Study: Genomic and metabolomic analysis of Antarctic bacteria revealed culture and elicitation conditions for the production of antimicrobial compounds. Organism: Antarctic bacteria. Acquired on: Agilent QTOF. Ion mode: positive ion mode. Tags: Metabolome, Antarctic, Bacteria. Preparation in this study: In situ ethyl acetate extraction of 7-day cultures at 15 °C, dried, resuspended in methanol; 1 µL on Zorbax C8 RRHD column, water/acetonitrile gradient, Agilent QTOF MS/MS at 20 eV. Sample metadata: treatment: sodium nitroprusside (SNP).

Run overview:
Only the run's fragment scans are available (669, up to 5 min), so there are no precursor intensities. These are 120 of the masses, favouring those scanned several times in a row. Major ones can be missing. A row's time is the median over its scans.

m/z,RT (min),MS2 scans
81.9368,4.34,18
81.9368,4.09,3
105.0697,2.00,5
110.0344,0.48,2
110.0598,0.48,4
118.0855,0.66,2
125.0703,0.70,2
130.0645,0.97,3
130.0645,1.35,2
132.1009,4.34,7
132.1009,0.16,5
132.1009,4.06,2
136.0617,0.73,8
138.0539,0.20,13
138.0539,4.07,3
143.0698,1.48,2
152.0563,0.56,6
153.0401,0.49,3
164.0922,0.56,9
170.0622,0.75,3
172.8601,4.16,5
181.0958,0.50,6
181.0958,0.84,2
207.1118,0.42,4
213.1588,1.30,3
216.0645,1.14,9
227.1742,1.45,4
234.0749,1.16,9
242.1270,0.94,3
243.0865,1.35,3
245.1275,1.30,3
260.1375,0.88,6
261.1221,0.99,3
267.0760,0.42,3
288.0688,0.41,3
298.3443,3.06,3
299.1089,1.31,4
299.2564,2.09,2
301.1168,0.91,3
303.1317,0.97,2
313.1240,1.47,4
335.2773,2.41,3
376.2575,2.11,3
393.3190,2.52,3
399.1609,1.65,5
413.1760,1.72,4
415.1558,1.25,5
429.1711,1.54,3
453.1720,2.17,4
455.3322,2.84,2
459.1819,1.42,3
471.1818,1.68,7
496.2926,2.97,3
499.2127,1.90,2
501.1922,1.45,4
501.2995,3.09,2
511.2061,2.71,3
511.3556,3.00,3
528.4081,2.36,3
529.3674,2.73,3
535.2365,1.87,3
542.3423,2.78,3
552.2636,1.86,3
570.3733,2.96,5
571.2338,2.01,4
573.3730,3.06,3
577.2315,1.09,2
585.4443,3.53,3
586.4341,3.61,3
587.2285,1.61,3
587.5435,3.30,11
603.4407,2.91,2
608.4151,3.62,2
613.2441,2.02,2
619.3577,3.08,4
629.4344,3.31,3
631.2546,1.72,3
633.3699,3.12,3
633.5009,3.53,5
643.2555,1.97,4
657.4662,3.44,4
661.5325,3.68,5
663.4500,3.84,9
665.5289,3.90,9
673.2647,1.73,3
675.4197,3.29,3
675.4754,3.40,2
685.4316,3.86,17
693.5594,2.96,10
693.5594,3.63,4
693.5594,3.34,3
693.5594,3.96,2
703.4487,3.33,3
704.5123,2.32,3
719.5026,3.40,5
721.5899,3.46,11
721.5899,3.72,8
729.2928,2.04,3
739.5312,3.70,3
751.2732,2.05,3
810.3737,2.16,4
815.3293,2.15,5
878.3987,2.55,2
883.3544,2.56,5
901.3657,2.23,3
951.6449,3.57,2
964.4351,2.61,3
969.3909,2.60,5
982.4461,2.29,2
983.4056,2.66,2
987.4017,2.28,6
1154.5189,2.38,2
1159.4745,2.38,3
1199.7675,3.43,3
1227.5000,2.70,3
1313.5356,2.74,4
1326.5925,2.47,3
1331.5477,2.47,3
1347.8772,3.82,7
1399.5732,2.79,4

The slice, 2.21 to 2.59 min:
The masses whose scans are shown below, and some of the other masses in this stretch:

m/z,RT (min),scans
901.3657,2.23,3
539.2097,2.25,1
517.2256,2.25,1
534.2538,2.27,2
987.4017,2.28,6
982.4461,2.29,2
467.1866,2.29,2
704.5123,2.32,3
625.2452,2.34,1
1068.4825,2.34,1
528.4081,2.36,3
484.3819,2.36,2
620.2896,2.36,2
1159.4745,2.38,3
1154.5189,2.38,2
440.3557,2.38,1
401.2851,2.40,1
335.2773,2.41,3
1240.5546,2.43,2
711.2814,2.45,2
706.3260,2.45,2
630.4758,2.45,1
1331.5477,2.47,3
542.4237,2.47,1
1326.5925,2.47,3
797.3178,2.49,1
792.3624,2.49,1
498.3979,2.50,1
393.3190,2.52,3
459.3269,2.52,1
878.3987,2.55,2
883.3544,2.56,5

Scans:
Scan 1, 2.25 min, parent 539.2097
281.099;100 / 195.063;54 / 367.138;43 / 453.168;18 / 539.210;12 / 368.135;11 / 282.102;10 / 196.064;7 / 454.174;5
The ion is C24H36NaO12+.
Annotated peaks:
  453.168 = C20H30NaO10+ (loss of C4H6O2)
  539.210 = C24H36NaO12+ precursor

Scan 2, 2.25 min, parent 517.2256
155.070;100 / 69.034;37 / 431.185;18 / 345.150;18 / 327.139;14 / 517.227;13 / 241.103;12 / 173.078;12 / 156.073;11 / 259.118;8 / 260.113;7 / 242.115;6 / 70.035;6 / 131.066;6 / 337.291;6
[M+H]+ of C24H36O12, probably CC1CC(=O)OC(C)CC(=O)OC(C)CC(=O)OC(C)CC(=O)OC(C)CC(=O)OC(C)CC(=O)O1. Another ion of the same compound would help confirm this.
Annotated peaks:
  69.034 = C4H5O+
  155.070 = C8H11O3+
  259.118 = C12H19O6+
  345.150 = C16H25O8+
  517.227 = C24H37O12+ precursor

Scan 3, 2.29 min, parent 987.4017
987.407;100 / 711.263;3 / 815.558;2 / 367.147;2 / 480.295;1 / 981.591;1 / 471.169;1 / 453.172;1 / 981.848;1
Likely formula C44H68O23 ([M+Na]+, ion C44H68NaO23+). Class: Carboxylic acids and derivatives. A better scan would help confirm this.
Chance of each structure for C44H68O23 [M+Na]+:
  CC(O)CC(=O)OC(C)CC(=O)OC(C)CC(=O)OC(C)CC(=O)OC(C)CC(=O)OC(C)CC(=O)OC(C)CC(=O)OC(C)CC(=O)OC(C)CC(=O)OC(C)CC(=O)OC(C)CC(=O)O (in silico) (18%)
  none of these (82%)

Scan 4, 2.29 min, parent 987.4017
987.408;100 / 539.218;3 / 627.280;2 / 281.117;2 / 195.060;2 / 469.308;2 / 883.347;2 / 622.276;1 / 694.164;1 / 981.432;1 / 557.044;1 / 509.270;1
Likely formula C44H68O23 ([M+Na]+, ion C44H68NaO23+). A better scan would help confirm this.
Chance of each structure for C44H68O23 [M+Na]+:
  CC(O)CC(=O)OC(C)CC(=O)OC(C)CC(=O)OC(C)CC(=O)OC(C)CC(=O)OC(C)CC(=O)OC(C)CC(=O)OC(C)CC(=O)OC(C)CC(=O)OC(C)CC(=O)OC(C)CC(=O)O (in silico) (18%)
  none of these (82%)

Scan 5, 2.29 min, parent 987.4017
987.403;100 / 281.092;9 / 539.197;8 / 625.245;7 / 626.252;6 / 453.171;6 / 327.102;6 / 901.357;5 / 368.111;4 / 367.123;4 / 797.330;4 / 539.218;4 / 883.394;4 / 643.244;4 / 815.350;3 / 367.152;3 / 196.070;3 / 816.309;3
Likely formula C44H68O23 ([M+Na]+, ion C44H68NaO23+). Class: Carboxylic acids and derivatives. A better scan would help confirm this.
Chance of each structure for C44H68O23 [M+Na]+:
  CC(O)CC(=O)OC(C)CC(=O)OC(C)CC(=O)OC(C)CC(=O)OC(C)CC(=O)OC(C)CC(=O)OC(C)CC(=O)OC(C)CC(=O)OC(C)CC(=O)OC(C)CC(=O)OC(C)CC(=O)O (in silico) (18%)
  none of these (82%)
Annotated peaks:
  901.357 = C40H62NaO21+ (loss of C4H6O2)
  987.403 = C44H68NaO23+ precursor

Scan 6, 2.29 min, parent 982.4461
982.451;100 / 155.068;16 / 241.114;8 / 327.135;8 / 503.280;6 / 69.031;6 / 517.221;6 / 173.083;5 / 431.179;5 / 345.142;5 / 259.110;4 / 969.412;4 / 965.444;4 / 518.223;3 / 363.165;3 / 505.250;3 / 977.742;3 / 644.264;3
Comes out with scan 3, and the two masses fit one molecule, C44H68O23, as [M+Na]+ there and [M+NH4]+ here. The ion is then C44H72NO23+.
Annotated peaks:
  259.110 = C19H15O+
  327.135 = C23H19O2+
  363.165 = C16H27O9+
  431.179 = C34H23+
  517.221 = C31H33O7+
  518.223 = C23H36NO12+
  982.451 = C44H72NO23+ precursor

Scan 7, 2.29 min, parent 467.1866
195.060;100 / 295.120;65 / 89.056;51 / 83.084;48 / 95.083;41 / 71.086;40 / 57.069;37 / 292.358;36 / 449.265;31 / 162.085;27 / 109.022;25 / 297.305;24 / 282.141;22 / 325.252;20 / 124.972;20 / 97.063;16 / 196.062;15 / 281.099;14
Low-mass fragments fit 83.084 C6H11+, 71.086 C5H11+, 57.069 C4H9+.

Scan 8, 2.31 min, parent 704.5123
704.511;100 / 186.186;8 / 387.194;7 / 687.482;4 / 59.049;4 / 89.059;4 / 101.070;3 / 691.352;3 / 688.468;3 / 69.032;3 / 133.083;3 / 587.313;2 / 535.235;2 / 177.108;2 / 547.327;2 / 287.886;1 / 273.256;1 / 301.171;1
Best ion formula, uncertain: C34H74NO13+. A better scan would help confirm this.

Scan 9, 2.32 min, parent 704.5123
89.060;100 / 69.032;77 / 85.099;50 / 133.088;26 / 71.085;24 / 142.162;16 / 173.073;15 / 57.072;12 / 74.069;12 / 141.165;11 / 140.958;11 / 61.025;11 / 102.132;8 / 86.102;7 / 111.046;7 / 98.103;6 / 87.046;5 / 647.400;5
Best ion formula, uncertain: C34H74NO13+.
Annotated peaks:
  69.032 = C4H5O+
  71.085 = C5H11+
  89.060 = C4H9O2+

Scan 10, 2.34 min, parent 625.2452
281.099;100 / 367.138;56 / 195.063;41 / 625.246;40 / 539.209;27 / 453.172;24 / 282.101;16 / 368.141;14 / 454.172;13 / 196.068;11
Tentatively CC1CC(=O)OC(C)CC(=O)OC(C)CC(=O)OC(C)CC(=O)OC(C)CC(=O)OC(C)CC(=O)OC(C)CC(=O)O1 (C28H42O14, [M+Na]+).
Chance of each structure for C28H42O14 [M+Na]+:
  CC1CC(=O)OC(C)CC(=O)OC(C)CC(=O)OC(C)CC(=O)OC(C)CC(=O)OC(C)CC(=O)OC(C)CC(=O)O1 (58%)
  CCC1OC(=O)C(CC)OC(=O)C(CC)OC(=O)C(CC)OC(=O)C(CC)OC(=O)C(CC)OC(=O)C(CC)OC1=O (6%)
  none of these (36%)

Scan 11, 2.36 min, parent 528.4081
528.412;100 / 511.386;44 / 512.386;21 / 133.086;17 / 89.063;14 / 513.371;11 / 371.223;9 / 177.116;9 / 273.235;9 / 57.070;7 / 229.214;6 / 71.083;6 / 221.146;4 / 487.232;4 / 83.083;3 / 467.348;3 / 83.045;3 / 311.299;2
[M+NH4]+ of C26H54O9; a weak lead is CCCCCCCCCCOCCOCCOCCOCCOCCOCCOCCOCCO or something close to it. A better scan would help confirm this.
Annotated peaks:
  57.070 = C4H9+
  133.086 = C6H13O3+
  229.214 = C14H29O2+
  371.223 = C16H35O9+
  511.386 = C26H55O9+ (loss of NH3)
  528.412 = C26H58NO9+ precursor

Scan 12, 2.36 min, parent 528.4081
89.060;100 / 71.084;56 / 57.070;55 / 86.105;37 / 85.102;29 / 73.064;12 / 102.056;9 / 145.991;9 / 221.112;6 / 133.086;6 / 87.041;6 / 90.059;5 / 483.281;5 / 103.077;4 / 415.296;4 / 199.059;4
[M+NH4]+ of C26H54O9; a weak lead is CCCCCCCCCCOCCOCCOCCOCCOCCOCCOCCOCCO or something close to it.
Annotated peaks:
  57.070 = C4H9+
  71.084 = C5H11+
  73.064 = C4H9O+
  85.102 = C6H13+
  89.060 = C4H9O2+
  133.086 = C6H13O3+
  199.059 = C9H11O5+

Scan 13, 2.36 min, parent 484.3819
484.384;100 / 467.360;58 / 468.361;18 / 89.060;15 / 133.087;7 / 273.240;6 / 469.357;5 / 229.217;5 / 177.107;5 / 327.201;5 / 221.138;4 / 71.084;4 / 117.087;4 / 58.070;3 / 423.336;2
[M+NH4]+ of C24H50O8; a weak lead is CCCCCCCCCCOCCOCCOCCOCCOCCOCCOCCO or something close to it. Class: Organooxygen compounds.
Annotated peaks:
  71.084 = C5H11+
  89.060 = C4H9O2+
  133.087 = C6H13O3+
  221.138 = C10H21O5+
  229.217 = C14H29O2+
  327.201 = C14H31O8+
  467.360 = C24H51O8+ (loss of NH3)
  484.384 = C24H54NO8+ precursor

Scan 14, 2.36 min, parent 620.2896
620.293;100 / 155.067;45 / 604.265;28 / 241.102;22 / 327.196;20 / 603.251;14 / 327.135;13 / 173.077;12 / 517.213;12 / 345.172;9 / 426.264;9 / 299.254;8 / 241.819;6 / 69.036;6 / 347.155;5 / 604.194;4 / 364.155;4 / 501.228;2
Elutes with scan 10, and the two masses fit one molecule, C28H42O14, as [M+Na]+ there and [M+NH4]+ here. The ion is then C28H46NO14+.
Annotated peaks:
  241.102 = C19H13+
  299.254 = C18H35O3+
  327.135 = C23H19O2+
  327.196 = C21H27O3+
  345.172 = C13H29O10+
  347.155 = C12H27O11+
  426.264 = C26H36NO4+
  501.228 = C24H37O11+
  620.293 = C28H46NO14+ precursor

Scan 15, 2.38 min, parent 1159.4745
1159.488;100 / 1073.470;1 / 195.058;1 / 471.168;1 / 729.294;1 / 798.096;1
Likely formula C52H80O27 ([M+Na]+, ion C52H80NaO27+). A better scan would help confirm this.
Chance of each structure for C52H80O27 [M+Na]+:
  CC(O)CC(=O)OC(C)CC(=O)OC(C)CC(=O)OC(C)CC(=O)OC(C)CC(=O)OC(C)CC(=O)OC(C)CC(=O)OC(C)CC(=O)OC(C)CC(=O)OC(C)CC(=O)OC(C)CC(=O)OC(C)CC(=O)OC(C)CC(=O)O (in silico) (13%)
  none of these (87%)
Annotated peaks:
  1073.470 = C49H78NaO24+ (loss of C3H2O3)
  1159.488 = C52H80NaO27+ precursor

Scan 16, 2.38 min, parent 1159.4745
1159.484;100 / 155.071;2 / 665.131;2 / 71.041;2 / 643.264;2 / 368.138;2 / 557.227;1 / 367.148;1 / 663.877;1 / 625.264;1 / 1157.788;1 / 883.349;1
Likely formula C52H80O27 ([M+Na]+, ion C52H80NaO27+). A better scan would help confirm this.
Chance of each structure for C52H80O27 [M+Na]+:
  CC(O)CC(=O)OC(C)CC(=O)OC(C)CC(=O)OC(C)CC(=O)OC(C)CC(=O)OC(C)CC(=O)OC(C)CC(=O)OC(C)CC(=O)OC(C)CC(=O)OC(C)CC(=O)OC(C)CC(=O)OC(C)CC(=O)OC(C)CC(=O)O (in silico) (13%)
  none of these (87%)
Annotated peaks:
  155.071 = C8H11O3+
  1159.484 = C52H80NaO27+ precursor

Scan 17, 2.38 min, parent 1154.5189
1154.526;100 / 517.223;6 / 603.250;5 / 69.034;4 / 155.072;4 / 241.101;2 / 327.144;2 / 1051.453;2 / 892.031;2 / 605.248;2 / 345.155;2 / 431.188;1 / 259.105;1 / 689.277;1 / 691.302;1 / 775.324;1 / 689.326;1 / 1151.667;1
Elutes with scan 15, and the two masses fit one molecule, C52H80O27, as [M+Na]+ there and [M+NH4]+ here. That would make the ion C52H84NO27+.
Annotated peaks:
  69.034 = C4H5O+
  241.101 = C19H13+
  327.144 = C16H23O7+
  345.155 = C16H25O8+
  689.277 = C28H49O19+
  689.326 = C29H53O18+
  691.302 = C28H51O19+
  775.324 = C32H55O21+
  1051.453 = C48H75O25+
  1154.526 = C52H84NO27+ precursor

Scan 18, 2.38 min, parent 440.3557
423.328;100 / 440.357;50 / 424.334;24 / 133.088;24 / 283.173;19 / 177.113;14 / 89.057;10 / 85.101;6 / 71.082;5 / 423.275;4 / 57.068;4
The ion is C22H50NO7+.
Annotated peaks:
  85.101 = C6H13+
  283.173 = C12H27O7+
  423.328 = C22H47O7+ (loss of NH3)
  440.357 = C22H50NO7+ precursor

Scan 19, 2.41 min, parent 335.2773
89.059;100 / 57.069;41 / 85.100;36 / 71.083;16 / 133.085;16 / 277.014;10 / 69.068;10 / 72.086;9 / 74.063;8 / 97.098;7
[M+H]+ of C18H38O5; a weak lead is 2-[2-[2-(2-decoxyethoxy)ethoxy]ethoxy]ethanol, CCCCCCCCCCOCCOCCOCCOCCO or something close to it. Class: Organooxygen compounds.
Annotated peaks:
  57.069 = C4H9+
  69.068 = C5H9+
  85.100 = C6H13+

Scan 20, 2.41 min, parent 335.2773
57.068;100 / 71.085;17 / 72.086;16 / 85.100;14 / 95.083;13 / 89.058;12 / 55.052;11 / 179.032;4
Best ion formula, uncertain: C18H39O5+.
Chance of each structure for C18H38O5 [M+H]+:
  2-[2-[2-(2-decoxyethoxy)ethoxy]ethoxy]ethanol, CCCCCCCCCCOCCOCCOCCOCCO (25%)
  2-[2-[2-[2-(8-methylnonoxy)ethoxy]ethoxy]ethoxy]ethanol, CC(C)CCCCCCCOCCOCCOCCOCCO (4%)
  2-[2-[2-[2-(3-methylnonoxy)ethoxy]ethoxy]ethoxy]ethanol, CCCCCCC(C)CCOCCOCCOCCOCCO (3%)
  none of these (68%)
Annotated peaks:
  57.068 = C4H9+
  71.085 = C5H11+
  85.100 = C6H13+

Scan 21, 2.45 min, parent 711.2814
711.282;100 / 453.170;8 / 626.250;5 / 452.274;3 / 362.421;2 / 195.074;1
Likely formula C32H48O16 ([M+Na]+, ion C32H48NaO16+). A better scan would help confirm this.
Chance of each structure for C32H48O16 [M+Na]+:
  CC1CC(=O)OC(C)CC(=O)OC(C)CC(=O)OC(C)CC(=O)OC(C)CC(=O)OC(C)CC(=O)OC(C)CC(=O)OC(C)CC(=O)O1 (41%)
  CCC1OC(=O)C(CC)OC(=O)C(CC)OC(=O)C(CC)OC(=O)C(CC)OC(=O)C(CC)OC(=O)C(CC)OC(=O)C(CC)OC1=O (7%)
  none of these (52%)

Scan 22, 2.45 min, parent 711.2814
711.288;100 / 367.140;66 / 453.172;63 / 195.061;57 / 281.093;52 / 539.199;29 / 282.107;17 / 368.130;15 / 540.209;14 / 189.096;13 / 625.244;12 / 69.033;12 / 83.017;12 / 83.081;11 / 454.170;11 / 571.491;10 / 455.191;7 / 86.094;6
Likely formula C32H48O16 ([M+Na]+, ion C32H48NaO16+).
Chance of each structure for C32H48O16 [M+Na]+:
  CC1CC(=O)OC(C)CC(=O)OC(C)CC(=O)OC(C)CC(=O)OC(C)CC(=O)OC(C)CC(=O)OC(C)CC(=O)OC(C)CC(=O)O1 (45%)
  CCC1OC(=O)C(CC)OC(=O)C(CC)OC(=O)C(CC)OC(=O)C(CC)OC(=O)C(CC)OC(=O)C(CC)OC(=O)C(CC)OC1=O (8%)
  none of these (47%)
Annotated peaks:
  69.033 = C4H5O+
  195.061 = C8H12NaO4+
  367.140 = C18H23O8+
  539.199 = C22H35O15+
  711.288 = C32H48NaO16+ precursor

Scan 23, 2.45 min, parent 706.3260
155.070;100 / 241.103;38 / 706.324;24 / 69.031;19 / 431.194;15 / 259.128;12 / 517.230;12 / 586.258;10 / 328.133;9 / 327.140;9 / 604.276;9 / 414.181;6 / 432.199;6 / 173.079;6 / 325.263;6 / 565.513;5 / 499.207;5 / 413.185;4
Elutes with scan 21, and the two masses fit one molecule, C32H48O16, as [M+Na]+ there and [M+NH4]+ here. Tentatively CC1CC(=O)OC(C)CC(=O)OC(C)CC(=O)OC(C)CC(=O)OC(C)CC(=O)OC(C)CC(=O)OC(C)CC(=O)OC(C)CC(=O)O1 (C32H48O16, [M+NH4]+). A better scan would help confirm this.
Chance of each structure for C32H48O16 [M+NH4]+:
  CC1CC(=O)OC(C)CC(=O)OC(C)CC(=O)OC(C)CC(=O)OC(C)CC(=O)OC(C)CC(=O)OC(C)CC(=O)OC(C)CC(=O)O1 (62%)
  none of these (38%)
Annotated peaks:
  155.070 = C8H11O3+
  173.079 = C8H13O4+
  241.103 = C19H13+
  328.133 = C22H18NO2+
  431.194 = C20H31O10+
  517.230 = C24H37O12+
  586.258 = C31H40NO10+
  706.324 = C32H52NO16+ precursor

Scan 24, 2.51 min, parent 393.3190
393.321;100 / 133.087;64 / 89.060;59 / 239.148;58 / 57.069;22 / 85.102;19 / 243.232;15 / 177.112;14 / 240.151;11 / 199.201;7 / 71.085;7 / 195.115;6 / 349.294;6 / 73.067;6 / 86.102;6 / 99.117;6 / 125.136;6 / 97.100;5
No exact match. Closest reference: Laureth-5, CCCCCCCCCCCCOCCOCCOCCOCCOCCO ([M+H]+ 407.3367), shifted by -14.0157 (-CH2). That gives C21H44O6 ([M+H]+). The scaffold is a hypothesis.
Annotated peaks:
  57.069 = C4H9+
  71.085 = C5H11+
  85.102 = C6H13+
  97.100 = C7H13+
  99.117 = C7H15+
  239.148 = C10H23O6+
  393.321 = C21H45O6+ precursor

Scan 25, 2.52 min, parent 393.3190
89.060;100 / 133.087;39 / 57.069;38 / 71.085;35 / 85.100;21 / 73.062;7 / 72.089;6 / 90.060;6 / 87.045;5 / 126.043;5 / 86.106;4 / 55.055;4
[M+H]+ of C21H44O6; a weak lead is 2-[2-[2-[2-(2-undecoxyethoxy)ethoxy]ethoxy]ethoxy]ethanol, CCCCCCCCCCCOCCOCCOCCOCCOCCO or something close to it. Class: Organooxygen compounds.
Annotated peaks:
  55.055 = C4H7+
  57.069 = C4H9+
  71.085 = C5H11+
  85.100 = C6H13+
  87.045 = C4H7O2+

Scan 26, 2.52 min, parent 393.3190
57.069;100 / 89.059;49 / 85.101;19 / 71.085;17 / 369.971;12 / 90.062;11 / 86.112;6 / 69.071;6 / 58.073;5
[M+H]+ of C21H44O6; a weak lead is 2-[2-[2-[2-(2-undecoxyethoxy)ethoxy]ethoxy]ethoxy]ethanol, CCCCCCCCCCCOCCOCCOCCOCCOCCO or something close to it.
Annotated peaks:
  57.069 = C4H9+
  69.071 = C5H9+
  71.085 = C5H11+
  85.101 = C6H13+

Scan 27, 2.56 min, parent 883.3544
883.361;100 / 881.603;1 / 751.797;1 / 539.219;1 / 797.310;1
Best ion formula, uncertain: C40H60NaO20+. A better scan would help confirm this.

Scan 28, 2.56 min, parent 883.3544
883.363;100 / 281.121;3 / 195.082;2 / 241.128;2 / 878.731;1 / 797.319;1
Likely formula C40H60O20 ([M+Na]+, ion C40H60NaO20+). A better scan would help confirm this.
Chance of each structure for C40H60O20 [M+Na]+:
  CC1CC(=O)OC(C)CC(=O)OC(C)CC(=O)OC(C)CC(=O)OC(C)CC(=O)OC(C)CC(=O)OC(C)CC(=O)OC(C)CC(=O)OC(C)CC(=O)OC(C)CC(=O)O1 (in silico) (13%)
  none of these (87%)
Annotated peaks:
  195.082 = C14H11O+
  241.128 = C9H21O7+
  281.121 = C11H21O8+
  883.363 = C40H60NaO20+ precursor

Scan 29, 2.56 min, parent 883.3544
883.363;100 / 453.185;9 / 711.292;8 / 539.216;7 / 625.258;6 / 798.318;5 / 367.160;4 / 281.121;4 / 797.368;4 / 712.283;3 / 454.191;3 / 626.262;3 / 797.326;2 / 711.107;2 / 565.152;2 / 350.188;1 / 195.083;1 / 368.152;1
Best ion formula, uncertain: C40H60NaO20+.
Annotated peaks:
  281.121 = C11H21O8+
  711.292 = C38H47O13+
  883.363 = C40H60NaO20+ precursor

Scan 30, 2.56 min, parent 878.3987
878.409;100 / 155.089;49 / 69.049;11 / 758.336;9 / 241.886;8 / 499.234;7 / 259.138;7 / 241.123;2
Comes out with scan 28, and together they fit one molecule, C40H60O20, as [M+Na]+ there and [M+NH4]+ here. So this ion is probably C40H64NO20+.

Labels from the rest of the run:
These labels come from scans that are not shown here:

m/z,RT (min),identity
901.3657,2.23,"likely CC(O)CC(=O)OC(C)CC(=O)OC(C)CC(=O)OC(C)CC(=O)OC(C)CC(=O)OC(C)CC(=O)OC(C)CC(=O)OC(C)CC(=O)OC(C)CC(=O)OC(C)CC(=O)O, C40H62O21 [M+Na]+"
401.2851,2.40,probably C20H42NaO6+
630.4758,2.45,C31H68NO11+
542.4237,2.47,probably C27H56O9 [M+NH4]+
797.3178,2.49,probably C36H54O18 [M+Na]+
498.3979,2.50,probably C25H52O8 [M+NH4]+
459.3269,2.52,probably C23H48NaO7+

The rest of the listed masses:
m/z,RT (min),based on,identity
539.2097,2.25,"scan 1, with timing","probably [M+Na]+ of the molecule that gives 517.2256 (C24H36O12), usually a lab contaminant"
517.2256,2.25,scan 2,"likely CC1CC(=O)OC(C)CC(=O)OC(C)CC(=O)OC(C)CC(=O)OC(C)CC(=O)OC(C)CC(=O)O1, C24H36O12 [M+H]+, usually a lab contaminant"
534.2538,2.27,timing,"probably [M+NH4]+ of the molecule that gives 517.2256 (C24H36O12), usually a lab contaminant"
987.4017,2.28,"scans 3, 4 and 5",probably C44H68O23 [M+Na]+
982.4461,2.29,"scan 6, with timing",probably [M+NH4]+ of the molecule that gives 987.4017 (C44H68O23)
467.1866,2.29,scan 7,unknown
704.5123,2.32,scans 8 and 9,tentatively C34H74NO13+
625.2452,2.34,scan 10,"tentatively CC1CC(=O)OC(C)CC(=O)OC(C)CC(=O)OC(C)CC(=O)OC(C)CC(=O)OC(C)CC(=O)OC(C)CC(=O)O1, C28H42O14 [M+Na]+, usually a lab contaminant"
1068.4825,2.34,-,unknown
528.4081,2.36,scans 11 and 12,"tentatively CCCCCCCCCCOCCOCCOCCOCCOCCOCCOCCOCCO or an isomer, C26H54O9 [M+NH4]+, usually a lab contaminant"
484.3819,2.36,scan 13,"tentatively CCCCCCCCCCOCCOCCOCCOCCOCCOCCOCCO or an isomer, C24H50O8 [M+NH4]+, usually a lab contaminant"
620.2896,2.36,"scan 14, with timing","probably [M+NH4]+ of the molecule that gives 625.2452 (C28H42O14), usually a lab contaminant"
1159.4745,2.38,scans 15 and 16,probably C52H80O27 [M+Na]+
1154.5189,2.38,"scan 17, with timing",probably [M+NH4]+ of the molecule that gives 1159.4745 (C52H80O27)
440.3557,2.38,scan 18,C22H50NO7+
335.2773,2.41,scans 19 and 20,"tentatively 2-[2-[2-(2-decoxyethoxy)ethoxy]ethoxy]ethanol or an isomer, C18H38O5 [M+H]+, usually a lab contaminant"
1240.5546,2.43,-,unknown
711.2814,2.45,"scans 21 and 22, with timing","probably [M+Na]+ of the molecule that gives 706.3260 (C32H48O16), usually a lab contaminant"
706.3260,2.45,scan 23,"tentatively CC1CC(=O)OC(C)CC(=O)OC(C)CC(=O)OC(C)CC(=O)OC(C)CC(=O)OC(C)CC(=O)OC(C)CC(=O)OC(C)CC(=O)O1, C32H48O16 [M+NH4]+, usually a lab contaminant"
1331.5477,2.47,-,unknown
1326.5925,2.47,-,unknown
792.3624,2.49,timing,probably [M+NH4]+ of the molecule that gives 797.3178 (C36H54O18)
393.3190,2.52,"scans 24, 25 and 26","tentatively 2-[2-[2-[2-(2-undecoxyethoxy)ethoxy]ethoxy]ethoxy]ethanol or an isomer, C21H44O6 [M+H]+, usually a lab contaminant"
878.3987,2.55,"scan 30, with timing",probably [M+NH4]+ of the molecule that gives 883.3544 (C40H60O20)
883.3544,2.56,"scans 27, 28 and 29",probably C40H60O20 [M+Na]+

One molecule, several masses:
- At 2.25 min, 3 masses probably come from one molecule, likely CC1CC(=O)OC(C)CC(=O)OC(C)CC(=O)OC(C)CC(=O)OC(C)CC(=O)OC(C)CC(=O)O1 (C24H36O12), usually a lab contaminant: 517.2256 [M+H]+, 539.2097 [M+Na]+ and 534.2538 [M+NH4]+.
- At 2.28 min, 2 masses probably come from one molecule, C44H68O23: 987.4017 [M+Na]+ and 982.4461 [M+NH4]+.
- At 2.34 min, 2 masses probably come from one molecule, tentatively CC1CC(=O)OC(C)CC(=O)OC(C)CC(=O)OC(C)CC(=O)OC(C)CC(=O)OC(C)CC(=O)OC(C)CC(=O)O1 (C28H42O14), usually a lab contaminant: 625.2452 [M+Na]+ and 620.2896 [M+NH4]+.
- At 2.38 min, 2 masses probably come from one molecule, C52H80O27: 1159.4745 [M+Na]+ and 1154.5189 [M+NH4]+.
- At 2.45 min, 2 masses probably come from one molecule, tentatively CC1CC(=O)OC(C)CC(=O)OC(C)CC(=O)OC(C)CC(=O)OC(C)CC(=O)OC(C)CC(=O)OC(C)CC(=O)OC(C)CC(=O)O1 (C32H48O16), usually a lab contaminant: 706.3260 [M+NH4]+ and 711.2814 [M+Na]+.
- At 2.49 min, 2 masses probably come from one molecule, C36H54O18: 797.3178 [M+Na]+ and 792.3624 [M+NH4]+.
- At 2.56 min, 2 masses probably come from one molecule, C40H60O20: 883.3544 [M+Na]+ and 878.3987 [M+NH4]+.